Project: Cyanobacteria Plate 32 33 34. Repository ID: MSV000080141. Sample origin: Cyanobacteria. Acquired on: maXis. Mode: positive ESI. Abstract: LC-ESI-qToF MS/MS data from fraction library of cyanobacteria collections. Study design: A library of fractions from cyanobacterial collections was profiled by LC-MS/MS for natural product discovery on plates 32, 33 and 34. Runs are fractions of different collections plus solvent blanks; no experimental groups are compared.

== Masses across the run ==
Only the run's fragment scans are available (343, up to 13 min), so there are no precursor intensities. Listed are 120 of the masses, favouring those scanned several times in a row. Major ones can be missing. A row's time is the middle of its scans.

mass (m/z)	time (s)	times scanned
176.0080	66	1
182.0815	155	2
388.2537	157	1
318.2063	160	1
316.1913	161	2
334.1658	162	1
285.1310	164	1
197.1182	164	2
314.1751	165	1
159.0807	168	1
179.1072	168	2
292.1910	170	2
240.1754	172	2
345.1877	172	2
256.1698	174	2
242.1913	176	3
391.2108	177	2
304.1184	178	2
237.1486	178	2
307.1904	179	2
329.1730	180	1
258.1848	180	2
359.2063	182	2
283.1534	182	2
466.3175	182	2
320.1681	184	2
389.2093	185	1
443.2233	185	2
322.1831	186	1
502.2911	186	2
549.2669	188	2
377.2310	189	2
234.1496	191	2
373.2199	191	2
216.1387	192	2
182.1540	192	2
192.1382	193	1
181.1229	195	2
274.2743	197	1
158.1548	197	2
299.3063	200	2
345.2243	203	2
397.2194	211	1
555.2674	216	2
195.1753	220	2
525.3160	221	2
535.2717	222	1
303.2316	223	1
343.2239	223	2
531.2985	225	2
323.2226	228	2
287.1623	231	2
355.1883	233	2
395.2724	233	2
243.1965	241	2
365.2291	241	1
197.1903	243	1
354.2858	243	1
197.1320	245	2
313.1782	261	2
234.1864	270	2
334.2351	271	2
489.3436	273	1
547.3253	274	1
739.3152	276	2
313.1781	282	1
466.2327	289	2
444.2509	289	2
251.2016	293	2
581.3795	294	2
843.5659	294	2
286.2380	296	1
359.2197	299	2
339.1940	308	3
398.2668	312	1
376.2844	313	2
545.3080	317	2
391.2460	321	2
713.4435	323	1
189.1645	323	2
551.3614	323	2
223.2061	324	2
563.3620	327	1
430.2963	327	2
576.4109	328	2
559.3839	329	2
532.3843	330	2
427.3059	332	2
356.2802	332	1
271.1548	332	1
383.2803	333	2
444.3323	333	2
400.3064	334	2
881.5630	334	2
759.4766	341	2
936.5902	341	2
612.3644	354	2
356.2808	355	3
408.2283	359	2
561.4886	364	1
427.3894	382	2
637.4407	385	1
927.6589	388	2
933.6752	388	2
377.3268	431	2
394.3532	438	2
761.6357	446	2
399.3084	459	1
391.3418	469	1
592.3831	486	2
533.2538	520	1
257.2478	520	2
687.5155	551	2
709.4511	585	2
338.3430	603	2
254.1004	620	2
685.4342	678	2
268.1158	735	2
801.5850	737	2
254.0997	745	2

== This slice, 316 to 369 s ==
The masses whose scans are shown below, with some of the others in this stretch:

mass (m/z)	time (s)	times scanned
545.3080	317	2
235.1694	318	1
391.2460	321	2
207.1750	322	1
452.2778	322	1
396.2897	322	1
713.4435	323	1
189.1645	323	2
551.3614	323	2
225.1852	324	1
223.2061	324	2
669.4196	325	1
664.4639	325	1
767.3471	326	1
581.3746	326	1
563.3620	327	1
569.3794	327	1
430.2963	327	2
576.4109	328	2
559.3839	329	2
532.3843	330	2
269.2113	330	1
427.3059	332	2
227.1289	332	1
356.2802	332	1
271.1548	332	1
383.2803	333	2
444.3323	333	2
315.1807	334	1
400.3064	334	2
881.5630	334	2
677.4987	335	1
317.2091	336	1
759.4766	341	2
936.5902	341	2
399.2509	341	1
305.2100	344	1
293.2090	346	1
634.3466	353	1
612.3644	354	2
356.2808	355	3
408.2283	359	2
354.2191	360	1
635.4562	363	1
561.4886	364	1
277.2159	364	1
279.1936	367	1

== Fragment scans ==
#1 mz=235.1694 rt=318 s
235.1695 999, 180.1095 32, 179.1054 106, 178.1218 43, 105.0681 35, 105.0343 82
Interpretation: Ion C15H23O2+, likely [M+H]+ of C15H22O2; structure open. Confidence 0.87.
Candidates for C15H22O2 [M+H]+, with the chance of each:
- butyl 4-tert-butylbenzoate, CCCCOC(=O)c1ccc(C(C)(C)C)cc1 0.15
- butyl 3-tert-butylbenzoate, CCCCOC(=O)c1cccc(C(C)(C)C)c1 0.04
- something else 0.81
Peak assignments:
- 105.0343 C7H5O+ loss of C8H18O
- 179.1054 C11H15O2+ loss of C4H8
- 235.1695 precursor

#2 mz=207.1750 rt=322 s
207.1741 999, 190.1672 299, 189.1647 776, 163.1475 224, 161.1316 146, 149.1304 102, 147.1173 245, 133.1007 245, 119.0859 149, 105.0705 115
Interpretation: Ion formula C14H23O+; adduct and structure open. Confidence 1.00.
Peak assignments:
- 105.0705 C8H9+ loss of C6H14O
- 119.0859 C9H11+ loss of C5H12O
- 133.1007 C10H13+ loss of C4H10O
- 147.1173 C11H15+ loss of C3H8O
- 161.1316 C12H17+ loss of C2H6O
- 163.1475 C12H19+ loss of C2H4O
- 189.1647 C14H21+ loss of H2O
- 207.1741 precursor

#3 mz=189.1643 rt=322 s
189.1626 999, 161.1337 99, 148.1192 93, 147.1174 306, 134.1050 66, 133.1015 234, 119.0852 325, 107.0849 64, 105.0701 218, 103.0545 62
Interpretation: Ion formula C14H21+; adduct and structure open. Confidence 1.00.
Peak assignments:
- 103.0545 C8H7+ loss of C6H14
- 105.0701 C8H9+ loss of C6H12
- 107.0849 C8H11+ loss of C6H10
- 119.0852 C9H11+ loss of C5H10
- 133.1015 C10H13+ loss of C4H8
- 147.1174 C11H15+ loss of C3H6
- 189.1626 precursor

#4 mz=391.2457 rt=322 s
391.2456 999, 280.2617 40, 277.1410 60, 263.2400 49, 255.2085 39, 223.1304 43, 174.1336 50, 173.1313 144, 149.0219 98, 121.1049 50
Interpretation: Candidate ion formulas, none certain: C21H36NaO5+, score 0.10.

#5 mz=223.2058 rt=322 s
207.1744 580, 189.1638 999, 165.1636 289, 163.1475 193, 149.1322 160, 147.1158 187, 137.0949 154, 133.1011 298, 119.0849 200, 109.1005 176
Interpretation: Ion formula C15H27O+; adduct and structure open. Confidence 1.00.
Peak assignments:
- 109.1005 C8H13+ loss of C7H14O
- 119.0849 C9H11+
- 137.0949 C9H13O+ loss of C6H14
- 149.1322 C11H17+ loss of C4H10O
- 163.1475 C12H19+ loss of C3H8O
- 165.1636 C12H21+ loss of C3H6O
- 189.1638 C14H21+
- 207.1744 C14H23O+ loss of CH4

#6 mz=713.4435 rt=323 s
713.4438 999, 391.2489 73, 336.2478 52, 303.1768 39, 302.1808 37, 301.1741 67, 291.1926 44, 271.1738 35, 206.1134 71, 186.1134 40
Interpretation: Ion formula probably C36H66NaO12+. Another ion of the same compound would help confirm this.

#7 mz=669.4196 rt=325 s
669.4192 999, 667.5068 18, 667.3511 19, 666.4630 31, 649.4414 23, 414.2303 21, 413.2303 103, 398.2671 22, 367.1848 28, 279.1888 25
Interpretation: Ion formula C34H62NaO11+; adduct and structure open. Another ion of the same compound would help confirm this.

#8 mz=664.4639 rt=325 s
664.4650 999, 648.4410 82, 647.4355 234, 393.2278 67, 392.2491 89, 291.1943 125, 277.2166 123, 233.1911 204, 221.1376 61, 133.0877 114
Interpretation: Ion formula probably C34H66NO11+. Confidence 0.55.
Peak assignments:
- 221.1376 C10H21O5+
- 233.1911 C16H25O+
- 277.2166 C18H29O2+
- 291.1943 C18H27O3+
- 647.4355 C34H63O11+ loss of NH3
- 664.4650 precursor

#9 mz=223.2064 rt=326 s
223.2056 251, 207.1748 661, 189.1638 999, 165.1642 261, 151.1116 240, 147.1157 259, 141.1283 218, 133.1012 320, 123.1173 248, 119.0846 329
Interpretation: Ion formula C15H27O+; adduct and structure open. Confidence 1.00.
Peak assignments:
- 119.0846 C9H11+
- 123.1173 C9H15+ loss of C6H12O
- 141.1283 C9H17O+ loss of C6H10
- 151.1116 C10H15O+ loss of C5H12
- 165.1642 C12H21+ loss of C3H6O
- 189.1638 C14H21+
- 207.1748 C14H23O+ loss of CH4
- 223.2056 precursor

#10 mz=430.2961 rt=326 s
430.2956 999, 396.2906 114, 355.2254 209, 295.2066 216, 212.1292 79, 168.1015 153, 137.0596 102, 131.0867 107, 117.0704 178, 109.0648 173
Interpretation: Ion formula probably C26H40NO4+. Confidence 0.63.
Peak assignments:
- 109.0648 C7H9O+
- 117.0704 C9H9+
- 137.0596 C8H9O2+
- 168.1015 C9H14NO2+
- 212.1292 C11H18NO3+
- 295.2066 C21H27O+ loss of C5H13NO3
- 355.2254 C23H31O3+ loss of C3H9NO
- 430.2956 precursor

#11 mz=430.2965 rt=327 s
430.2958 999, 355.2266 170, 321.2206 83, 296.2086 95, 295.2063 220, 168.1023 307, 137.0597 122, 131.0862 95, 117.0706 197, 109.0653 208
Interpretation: Ion formula probably C26H40NO4+. Confidence 0.63.
Peak assignments:
- 109.0653 C7H9O+
- 117.0706 C9H9+
- 131.0862 C10H11+
- 137.0597 C8H9O2+
- 168.1023 C9H14NO2+
- 295.2063 C21H27O+ loss of C5H13NO3
- 321.2206 C23H29O+
- 355.2266 C23H31O3+ loss of C3H9NO
- 430.2958 precursor

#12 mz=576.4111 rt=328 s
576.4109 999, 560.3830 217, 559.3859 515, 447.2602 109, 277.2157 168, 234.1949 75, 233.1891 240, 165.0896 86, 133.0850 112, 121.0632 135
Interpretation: Likely Anapoe-X-114, CC(C)(C)CC(C)(C)c1ccc(OCCOCCOCCOCCOCCOCCOCCOCCO)cc1 (C30H54O9, [M+NH4]+). Confidence 0.72. Likely class: Benzene and substituted derivatives.
Candidates for C30H54O9 [M+NH4]+, with the chance of each:
- Anapoe-X-114, CC(C)(C)CC(C)(C)c1ccc(OCCOCCOCCOCCOCCOCCOCCOCCO)cc1 0.72
- CCCCCCCCc1ccc(OCCOCCOCCOCCOCCOCCOCCOCCO)cc1 0.04
- something else 0.24
Peak assignments:
- 133.0850 C6H13O3+ from *CCOCCOCCO
- 233.1891 C16H25O+ from *CCOc1ccc(C(C)(C)CC(C)(C)C)cc1
- 277.2157 C18H29O2+ from *CCOCCOc1ccc(C(C)(C)CC(C)(C)C)cc1
- 447.2602 C22H39O9+ from *c1ccc(OCCOCCOCCOCCOCCOCCOCCOCCO)cc1
- 559.3859 C30H55O9+ loss of NH3
- 576.4109 precursor

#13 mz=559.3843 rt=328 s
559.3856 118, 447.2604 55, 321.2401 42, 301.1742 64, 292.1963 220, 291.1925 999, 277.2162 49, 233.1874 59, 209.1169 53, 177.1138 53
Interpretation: Appears at about the same time as scan 12, and together they fit one molecule, C30H54O9, as [M+NH4]+ there and [M+H]+ here. That would make the ion C30H55O9+.

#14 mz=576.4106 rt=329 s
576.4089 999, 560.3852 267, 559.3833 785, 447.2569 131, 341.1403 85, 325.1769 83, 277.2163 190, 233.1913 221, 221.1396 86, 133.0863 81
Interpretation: Likely Anapoe-X-114, CC(C)(C)CC(C)(C)c1ccc(OCCOCCOCCOCCOCCOCCOCCOCCO)cc1 (C30H54O9, [M+NH4]+). Confidence 0.71. Likely class: Benzene and substituted derivatives.
Candidates for C30H54O9 [M+NH4]+, with the chance of each:
- Anapoe-X-114, CC(C)(C)CC(C)(C)c1ccc(OCCOCCOCCOCCOCCOCCOCCOCCO)cc1 0.71
- CCCCCCCCc1ccc(OCCOCCOCCOCCOCCOCCOCCOCCO)cc1 0.04
- something else 0.25
Peak assignments:
- 133.0863 C6H13O3+ from *CCOCCOCCO
- 221.1396 C10H21O5+ from *CCOCCOCCOCCOCCO
- 233.1913 C16H25O+ from *CCOc1ccc(C(C)(C)CC(C)(C)C)cc1
- 277.2163 C18H29O2+ from *CCOCCOc1ccc(C(C)(C)CC(C)(C)C)cc1
- 447.2569 C22H39O9+ from *c1ccc(OCCOCCOCCOCCOCCOCCOCCOCCO)cc1
- 559.3833 C30H55O9+ loss of NH3
- 576.4089 precursor

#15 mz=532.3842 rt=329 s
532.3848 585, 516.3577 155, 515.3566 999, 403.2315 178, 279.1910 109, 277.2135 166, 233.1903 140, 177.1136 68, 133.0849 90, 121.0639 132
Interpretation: Likely CC(C)(C)CC(C)(C)c1ccc(OCCOCCOCCOCCOCCOCCOCCO)cc1 (C28H50O8, [M+NH4]+). Confidence 0.74. Likely class: Benzene and substituted derivatives.
Candidates for C28H50O8 [M+NH4]+, with the chance of each:
- CC(C)(C)CC(C)(C)c1ccc(OCCOCCOCCOCCOCCOCCOCCO)cc1 0.74
- CCCCCC(C)(C)c1ccc(OCCOCCOCCOCCOCCOCCOCCO)cc1 0.04
- something else 0.22
Peak assignments:
- 121.0639 C8H9O+
- 233.1903 C16H25O+ from *CCOc1ccc(C(C)(C)CC(C)(C)C)cc1
- 403.2315 C20H35O8+ from *c1ccc(OCCOCCOCCOCCOCCOCCOCCO)cc1
- 515.3566 C28H51O8+ loss of NH3
- 532.3848 precursor

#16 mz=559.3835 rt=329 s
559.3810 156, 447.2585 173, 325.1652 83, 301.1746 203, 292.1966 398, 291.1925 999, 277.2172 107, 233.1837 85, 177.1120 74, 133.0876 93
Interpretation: Appears at about the same time as scan 12, and the two masses fit one molecule, C30H54O9, as [M+NH4]+ there and [M+H]+ here. The ion is then C30H55O9+.

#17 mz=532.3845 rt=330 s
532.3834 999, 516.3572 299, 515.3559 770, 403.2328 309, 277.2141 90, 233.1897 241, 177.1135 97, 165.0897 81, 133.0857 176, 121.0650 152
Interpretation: Likely CC(C)(C)CC(C)(C)c1ccc(OCCOCCOCCOCCOCCOCCOCCO)cc1 (C28H50O8, [M+NH4]+). Confidence 0.74. Likely class: Benzene and substituted derivatives.
Candidates for C28H50O8 [M+NH4]+, with the chance of each:
- CC(C)(C)CC(C)(C)c1ccc(OCCOCCOCCOCCOCCOCCOCCO)cc1 0.74
- CCCCCC(C)(C)c1ccc(OCCOCCOCCOCCOCCOCCOCCO)cc1 0.04
- something else 0.22
Peak assignments:
- 121.0650 C8H9O+
- 233.1897 C16H25O+ from *CCOc1ccc(C(C)(C)CC(C)(C)C)cc1
- 277.2141 C18H29O2+ from *CCOCCOc1ccc(C(C)(C)CC(C)(C)C)cc1
- 403.2328 C20H35O8+ from *c1ccc(OCCOCCOCCOCCOCCOCCOCCO)cc1
- 515.3559 C28H51O8+ loss of NH3
- 532.3834 precursor

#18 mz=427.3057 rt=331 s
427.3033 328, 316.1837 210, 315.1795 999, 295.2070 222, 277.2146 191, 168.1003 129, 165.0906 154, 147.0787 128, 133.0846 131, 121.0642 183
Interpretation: Tentatively CC(C)(C)CC(C)(C)c1ccc(OCCOCCOCCOCCOCCO)cc1 (C24H42O6, [M+H]+). Confidence 0.61. Likely class: Benzene and substituted derivatives. This scan alone may not settle the call.
Candidates for C24H42O6 [M+H]+, with the chance of each:
- CC(C)(C)CC(C)(C)c1ccc(OCCOCCOCCOCCOCCO)cc1 0.61
- CCCCCC(C)(C)c1ccc(OCCOCCOCCOCCOCCO)cc1 0.04
- something else 0.35
Peak assignments:
- 121.0642 C8H9O+
- 165.0906 C10H13O2+
- 277.2146 C18H29O2+ loss of C6H14O4
- 295.2070 C21H27O+
- 315.1795 C16H27O6+ loss of C8H16
- 427.3033 precursor

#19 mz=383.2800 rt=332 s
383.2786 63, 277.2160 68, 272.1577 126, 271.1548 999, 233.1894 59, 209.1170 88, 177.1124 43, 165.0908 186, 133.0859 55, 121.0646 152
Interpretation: Tentatively Triton X-45(n=4), CC(C)(C)CC(C)(C)c1ccc(OCCOCCOCCOCCO)cc1 (C22H38O5, [M+H]+). Confidence 0.70. Likely class: Benzene and substituted derivatives.
Candidates for C22H38O5 [M+H]+, with the chance of each:
- Triton X-45(n=4), CC(C)(C)CC(C)(C)c1ccc(OCCOCCOCCOCCO)cc1 0.70
- CCCCCC(C)(C)c1ccc(OCCOCCOCCOCCO)cc1 0.04
- something else 0.26
Peak assignments:
- 121.0646 C8H9O+
- 165.0908 C10H13O2+
- 209.1170 C12H17O3+ loss of C10H22O2
- 233.1894 C16H25O+ loss of C6H14O4
- 271.1548 C14H23O5+ loss of C8H16
- 277.2160 C18H29O2+ loss of C4H10O3
- 383.2786 precursor

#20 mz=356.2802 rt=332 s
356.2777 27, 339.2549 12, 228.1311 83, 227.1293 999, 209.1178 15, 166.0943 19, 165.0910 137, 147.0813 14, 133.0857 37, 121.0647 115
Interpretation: Ion formula C20H38NO4+; adduct and structure open. This scan alone may not settle the call.

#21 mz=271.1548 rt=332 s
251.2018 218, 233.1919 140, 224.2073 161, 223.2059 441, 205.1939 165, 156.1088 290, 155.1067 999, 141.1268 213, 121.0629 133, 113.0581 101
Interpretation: No annotation.

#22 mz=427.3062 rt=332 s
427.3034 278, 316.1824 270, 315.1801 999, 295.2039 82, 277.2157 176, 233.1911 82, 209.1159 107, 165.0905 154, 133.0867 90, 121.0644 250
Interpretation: Likely CC(C)(C)CC(C)(C)c1ccc(OCCOCCOCCOCCOCCO)cc1 (C24H42O6, [M+H]+). Confidence 0.71.
Candidates for C24H42O6 [M+H]+, with the chance of each:
- CC(C)(C)CC(C)(C)c1ccc(OCCOCCOCCOCCOCCO)cc1 0.71
- something else 0.29
Peak assignments:
- 121.0644 C8H9O+
- 165.0905 C10H13O2+
- 209.1159 C12H17O3+
- 233.1911 C16H25O+ from *CCOc1ccc(C(C)(C)CC(C)(C)C)cc1
- 277.2157 C18H29O2+ from *CCOCCOc1ccc(C(C)(C)CC(C)(C)C)cc1
- 295.2039 C21H27O+
- 315.1801 C16H27O6+ from *c1ccc(OCCOCCOCCOCCOCCO)cc1
- 427.3034 precursor

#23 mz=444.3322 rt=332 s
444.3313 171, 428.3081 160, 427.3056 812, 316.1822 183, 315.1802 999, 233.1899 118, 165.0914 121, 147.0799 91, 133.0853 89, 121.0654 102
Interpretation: Elutes with scan 22, and together they fit one molecule, C24H42O6, as [M+H]+ there and [M+NH4]+ here. Likely CC(C)(C)CC(C)(C)c1ccc(OCCOCCOCCOCCOCCO)cc1 (C24H42O6, [M+NH4]+). Confidence 0.75. Likely class: Benzene and substituted derivatives.
Candidates for C24H42O6 [M+NH4]+, with the chance of each:
- CC(C)(C)CC(C)(C)c1ccc(OCCOCCOCCOCCOCCO)cc1 0.75
- CCCCCC(C)(C)c1ccc(OCCOCCOCCOCCOCCO)cc1 0.05
- something else 0.20
Peak assignments:
- 121.0654 C8H9O+
- 147.0799 C10H11O+
- 165.0914 C10H13O2+
- 233.1899 C16H25O+ from *CCOc1ccc(C(C)(C)CC(C)(C)C)cc1
- 315.1802 C16H27O6+ from *c1ccc(OCCOCCOCCOCCOCCO)cc1
- 427.3056 C24H43O6+ loss of NH3
- 444.3313 precursor

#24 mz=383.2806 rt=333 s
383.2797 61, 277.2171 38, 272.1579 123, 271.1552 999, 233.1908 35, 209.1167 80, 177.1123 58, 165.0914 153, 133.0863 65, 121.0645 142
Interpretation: Tentatively Triton X-45(n=4), CC(C)(C)CC(C)(C)c1ccc(OCCOCCOCCOCCO)cc1 (C22H38O5, [M+H]+). Confidence 0.70. Likely class: Benzene and substituted derivatives.
Candidates for C22H38O5 [M+H]+, with the chance of each:
- Triton X-45(n=4), CC(C)(C)CC(C)(C)c1ccc(OCCOCCOCCOCCO)cc1 0.70
- CCCCCC(C)(C)c1ccc(OCCOCCOCCOCCO)cc1 0.04
- something else 0.26
Peak assignments:
- 121.0645 C8H9O+
- 165.0914 C10H13O2+
- 209.1167 C12H17O3+ loss of C10H22O2
- 271.1552 C14H23O5+ loss of C8H16
- 383.2797 precursor

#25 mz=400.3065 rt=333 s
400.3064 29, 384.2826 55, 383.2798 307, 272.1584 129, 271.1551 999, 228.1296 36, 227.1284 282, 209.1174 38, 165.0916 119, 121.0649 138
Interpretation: Elutes with scan 19, and together they fit one molecule, C22H38O5, as [M+H]+ there and [M+NH4]+ here. Tentatively Triton X-45(n=4), CC(C)(C)CC(C)(C)c1ccc(OCCOCCOCCOCCO)cc1 (C22H38O5, [M+NH4]+). Confidence 0.67.
Candidates for C22H38O5 [M+NH4]+, with the chance of each:
- Triton X-45(n=4), CC(C)(C)CC(C)(C)c1ccc(OCCOCCOCCOCCO)cc1 0.67
- CCCCCC(C)(C)c1ccc(OCCOCCOCCOCCO)cc1 0.03
- something else 0.30
Peak assignments:
- 121.0649 C8H9O+
- 165.0916 C10H13O2+
- 227.1284 C12H19O4+ loss of C10H23NO
- 271.1551 C14H23O5+ loss of C8H19N
- 383.2798 C22H39O5+ loss of NH3
- 400.3064 precursor

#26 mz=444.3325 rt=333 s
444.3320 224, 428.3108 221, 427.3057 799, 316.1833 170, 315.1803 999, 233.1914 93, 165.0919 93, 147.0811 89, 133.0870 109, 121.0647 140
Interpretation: Elutes with scan 22, and together they fit one molecule, C24H42O6, as [M+H]+ there and [M+NH4]+ here. Likely CC(C)(C)CC(C)(C)c1ccc(OCCOCCOCCOCCOCCO)cc1 (C24H42O6, [M+NH4]+). Confidence 0.74.
Candidates for C24H42O6 [M+NH4]+, with the chance of each:
- CC(C)(C)CC(C)(C)c1ccc(OCCOCCOCCOCCOCCO)cc1 0.74
- CCCCCC(C)(C)c1ccc(OCCOCCOCCOCCOCCO)cc1 0.05
- something else 0.21
Peak assignments:
- 121.0647 C8H9O+
- 147.0811 C10H11O+
- 165.0919 C10H13O2+
- 233.1914 C16H25O+ from *CCOc1ccc(C(C)(C)CC(C)(C)C)cc1
- 315.1803 C16H27O6+ from *c1ccc(OCCOCCOCCOCCOCCO)cc1
- 427.3057 C24H43O6+ loss of NH3
- 444.3320 precursor

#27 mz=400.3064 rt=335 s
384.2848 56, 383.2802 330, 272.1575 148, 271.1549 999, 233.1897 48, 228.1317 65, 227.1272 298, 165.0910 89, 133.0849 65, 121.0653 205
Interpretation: Comes out with scan 19, and together they fit one molecule, C22H38O5, as [M+H]+ there and [M+NH4]+ here. Tentatively Triton X-45(n=4), CC(C)(C)CC(C)(C)c1ccc(OCCOCCOCCOCCO)cc1 (C22H38O5, [M+NH4]+). Confidence 0.67. Likely class: Benzene and substituted derivatives.
Candidates for C22H38O5 [M+NH4]+, with the chance of each:
- Triton X-45(n=4), CC(C)(C)CC(C)(C)c1ccc(OCCOCCOCCOCCO)cc1 0.67
- CCCCCC(C)(C)c1ccc(OCCOCCOCCOCCO)cc1 0.03
- something else 0.30
Peak assignments:
- 121.0653 C8H9O+
- 165.0910 C10H13O2+
- 227.1272 C12H19O4+ loss of C10H23NO
- 271.1549 C14H23O5+ loss of C8H19N
- 383.2802 C22H39O5+ loss of NH3

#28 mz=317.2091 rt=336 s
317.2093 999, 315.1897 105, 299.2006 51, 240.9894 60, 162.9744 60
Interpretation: Ion formula C20H29O3+; adduct and structure open. This scan alone may not settle the call.

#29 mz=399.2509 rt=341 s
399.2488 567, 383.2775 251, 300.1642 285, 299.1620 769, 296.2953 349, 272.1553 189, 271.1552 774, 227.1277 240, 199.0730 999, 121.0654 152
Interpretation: Tentatively Tri(butoxyethyl)phosphate, CCCCOCCOP(=O)(OCCOCCCC)OCCOCCCC or a related isomer (C18H39O7P, [M+H]+).

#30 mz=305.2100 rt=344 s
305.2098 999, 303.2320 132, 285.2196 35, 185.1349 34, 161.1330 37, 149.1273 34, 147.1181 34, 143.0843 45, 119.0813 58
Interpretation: Ion formula C19H29O3+; adduct and structure open. This scan alone may not settle the call.

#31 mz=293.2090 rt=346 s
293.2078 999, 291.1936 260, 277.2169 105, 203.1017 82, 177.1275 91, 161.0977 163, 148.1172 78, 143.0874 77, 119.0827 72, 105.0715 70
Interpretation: Ion formula probably C16H30NaO3+. Another ion of the same compound would help confirm this.

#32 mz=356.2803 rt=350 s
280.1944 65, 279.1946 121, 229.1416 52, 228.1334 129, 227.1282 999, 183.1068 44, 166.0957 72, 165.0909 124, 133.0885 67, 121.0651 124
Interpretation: Tentatively CC(C)(C)CC(C)(C)c1ccc(OCCOCCOCCO)cc1 (C20H34O4, [M+NH4]+). Confidence 0.61.
Candidates for C20H34O4 [M+NH4]+, with the chance of each:
- CC(C)(C)CC(C)(C)c1ccc(OCCOCCOCCO)cc1 0.61
- CCCCCC(C)(C)c1ccc(OCCOCCOCCO)cc1 0.06
- something else 0.33
Peak assignments:
- 121.0651 C8H9O+
- 165.0909 C10H13O2+
- 227.1282 C12H19O4+ loss of C8H19N
- 279.1946 C17H27O3+

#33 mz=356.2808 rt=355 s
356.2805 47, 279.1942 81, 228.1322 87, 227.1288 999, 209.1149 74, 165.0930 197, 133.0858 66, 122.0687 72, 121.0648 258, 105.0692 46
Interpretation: Tentatively CC(C)(C)CC(C)(C)c1ccc(OCCOCCOCCO)cc1 (C20H34O4, [M+NH4]+). Confidence 0.62.
Candidates for C20H34O4 [M+NH4]+, with the chance of each:
- CC(C)(C)CC(C)(C)c1ccc(OCCOCCOCCO)cc1 0.62
- CCCCCC(C)(C)c1ccc(OCCOCCOCCO)cc1 0.06
- something else 0.32
Peak assignments:
- 105.0692 C8H9+
- 121.0648 C8H9O+
- 227.1288 C12H19O4+ loss of C8H19N
- 279.1942 C17H27O3+
- 356.2805 precursor

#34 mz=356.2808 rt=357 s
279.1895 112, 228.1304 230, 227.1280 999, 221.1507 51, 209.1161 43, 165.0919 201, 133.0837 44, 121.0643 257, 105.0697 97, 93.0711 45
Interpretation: Tentatively CC(C)(C)CC(C)(C)c1ccc(OCCOCCOCCO)cc1 (C20H34O4, [M+NH4]+). Confidence 0.61.
Candidates for C20H34O4 [M+NH4]+, with the chance of each:
- CC(C)(C)CC(C)(C)c1ccc(OCCOCCOCCO)cc1 0.61
- CCCCCC(C)(C)c1ccc(OCCOCCOCCO)cc1 0.06
- something else 0.33
Peak assignments:
- 105.0697 C8H9+
- 121.0643 C8H9O+
- 165.0919 C10H13O2+
- 227.1280 C12H19O4+ loss of C8H19N

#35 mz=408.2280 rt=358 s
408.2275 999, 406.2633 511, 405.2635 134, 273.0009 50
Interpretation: Ion formula probably C24H30N3O3+.

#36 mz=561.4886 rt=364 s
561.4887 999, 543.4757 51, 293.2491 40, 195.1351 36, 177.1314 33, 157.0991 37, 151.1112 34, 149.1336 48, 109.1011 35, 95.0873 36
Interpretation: Ion formula probably C36H65O4+.

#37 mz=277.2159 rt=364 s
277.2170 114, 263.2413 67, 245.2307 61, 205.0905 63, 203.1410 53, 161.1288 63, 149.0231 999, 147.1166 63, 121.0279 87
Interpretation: Ion formula probably C18H29O2+. This scan alone may not settle the call. Much of the strong signal is not assigned to this ion.

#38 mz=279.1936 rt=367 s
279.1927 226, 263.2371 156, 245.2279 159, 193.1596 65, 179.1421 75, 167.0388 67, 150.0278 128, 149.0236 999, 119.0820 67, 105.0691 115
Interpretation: Low-mass fragments fit 105.0691 C8H9+.

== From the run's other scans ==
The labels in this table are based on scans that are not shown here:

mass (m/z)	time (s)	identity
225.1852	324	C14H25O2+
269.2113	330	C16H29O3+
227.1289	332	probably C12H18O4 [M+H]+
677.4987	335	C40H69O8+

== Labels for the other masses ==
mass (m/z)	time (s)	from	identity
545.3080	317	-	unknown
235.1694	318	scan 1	probably C15H22O2 [M+H]+
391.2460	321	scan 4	unknown
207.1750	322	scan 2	C14H23O+
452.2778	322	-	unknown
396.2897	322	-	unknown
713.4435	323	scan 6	tentatively C36H66NaO12+
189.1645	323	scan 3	C14H21+
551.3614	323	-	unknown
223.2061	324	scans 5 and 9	C15H27O+
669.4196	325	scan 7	probably C34H62NaO11+
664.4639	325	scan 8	tentatively C34H66NO11+
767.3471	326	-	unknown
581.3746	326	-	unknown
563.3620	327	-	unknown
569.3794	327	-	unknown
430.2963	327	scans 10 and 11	tentatively C26H40NO4+
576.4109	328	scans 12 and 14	likely Anapoe-X-114, C30H54O9 [M+NH4]+, usually a lab contaminant
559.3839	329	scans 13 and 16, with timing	probably [M+H]+ of the molecule that gives 576.4109 (likely Anapoe-X-114), usually a lab contaminant
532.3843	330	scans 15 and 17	likely CC(C)(C)CC(C)(C)c1ccc(OCCOCCOCCOCCOCCOCCOCCO)cc1, C28H50O8 [M+NH4]+, usually a lab contaminant
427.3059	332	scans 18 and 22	likely CC(C)(C)CC(C)(C)c1ccc(OCCOCCOCCOCCOCCO)cc1, C24H42O6 [M+H]+, usually a lab contaminant
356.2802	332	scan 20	probably C20H38NO4+
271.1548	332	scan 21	unknown
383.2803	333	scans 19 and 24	tentatively Triton X-45(n=4), C22H38O5 [M+H]+, usually a lab contaminant
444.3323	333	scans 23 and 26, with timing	probably [M+NH4]+ of the molecule that gives 427.3059 (likely CC(C)(C)CC(C)(C)c1ccc(OCCOCCOCCOCCOCCO)cc1), usually a lab contaminant
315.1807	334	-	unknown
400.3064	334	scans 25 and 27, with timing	probably [M+NH4]+ of the molecule that gives 383.2803 (tentatively Triton X-45(n=4)), usually a lab contaminant
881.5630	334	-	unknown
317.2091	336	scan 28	probably C20H29O3+
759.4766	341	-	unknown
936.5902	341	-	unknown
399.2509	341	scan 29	tentatively Tri(butoxyethyl)phosphate or an isomer, C18H39O7P [M+H]+, usually a lab contaminant
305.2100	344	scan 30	probably C19H29O3+
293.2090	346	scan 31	tentatively C16H30NaO3+
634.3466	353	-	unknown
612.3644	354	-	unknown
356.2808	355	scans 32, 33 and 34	tentatively CC(C)(C)CC(C)(C)c1ccc(OCCOCCOCCO)cc1, C20H34O4 [M+NH4]+, usually a lab contaminant
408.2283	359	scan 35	tentatively C24H30N3O3+
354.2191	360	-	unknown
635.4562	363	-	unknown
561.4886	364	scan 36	tentatively C36H65O4+
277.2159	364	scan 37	tentatively C18H29O2+ (the spectrum may be mixed)
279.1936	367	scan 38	unknown

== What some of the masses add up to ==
- At 328 s, 2 masses probably come from one molecule, likely Anapoe-X-114 (C30H54O9), usually a lab contaminant: 576.4109 [M+NH4]+ and 559.3839 [M+H]+.
- At 332 s, 2 masses probably come from one molecule, likely CC(C)(C)CC(C)(C)c1ccc(OCCOCCOCCOCCOCCO)cc1 (C24H42O6), usually a lab contaminant: 427.3059 [M+H]+ and 444.3323 [M+NH4]+.
- At 333 s, 2 masses probably come from one molecule, tentatively Triton X-45(n=4) (C22H38O5), usually a lab contaminant: 383.2803 [M+H]+ and 400.3064 [M+NH4]+.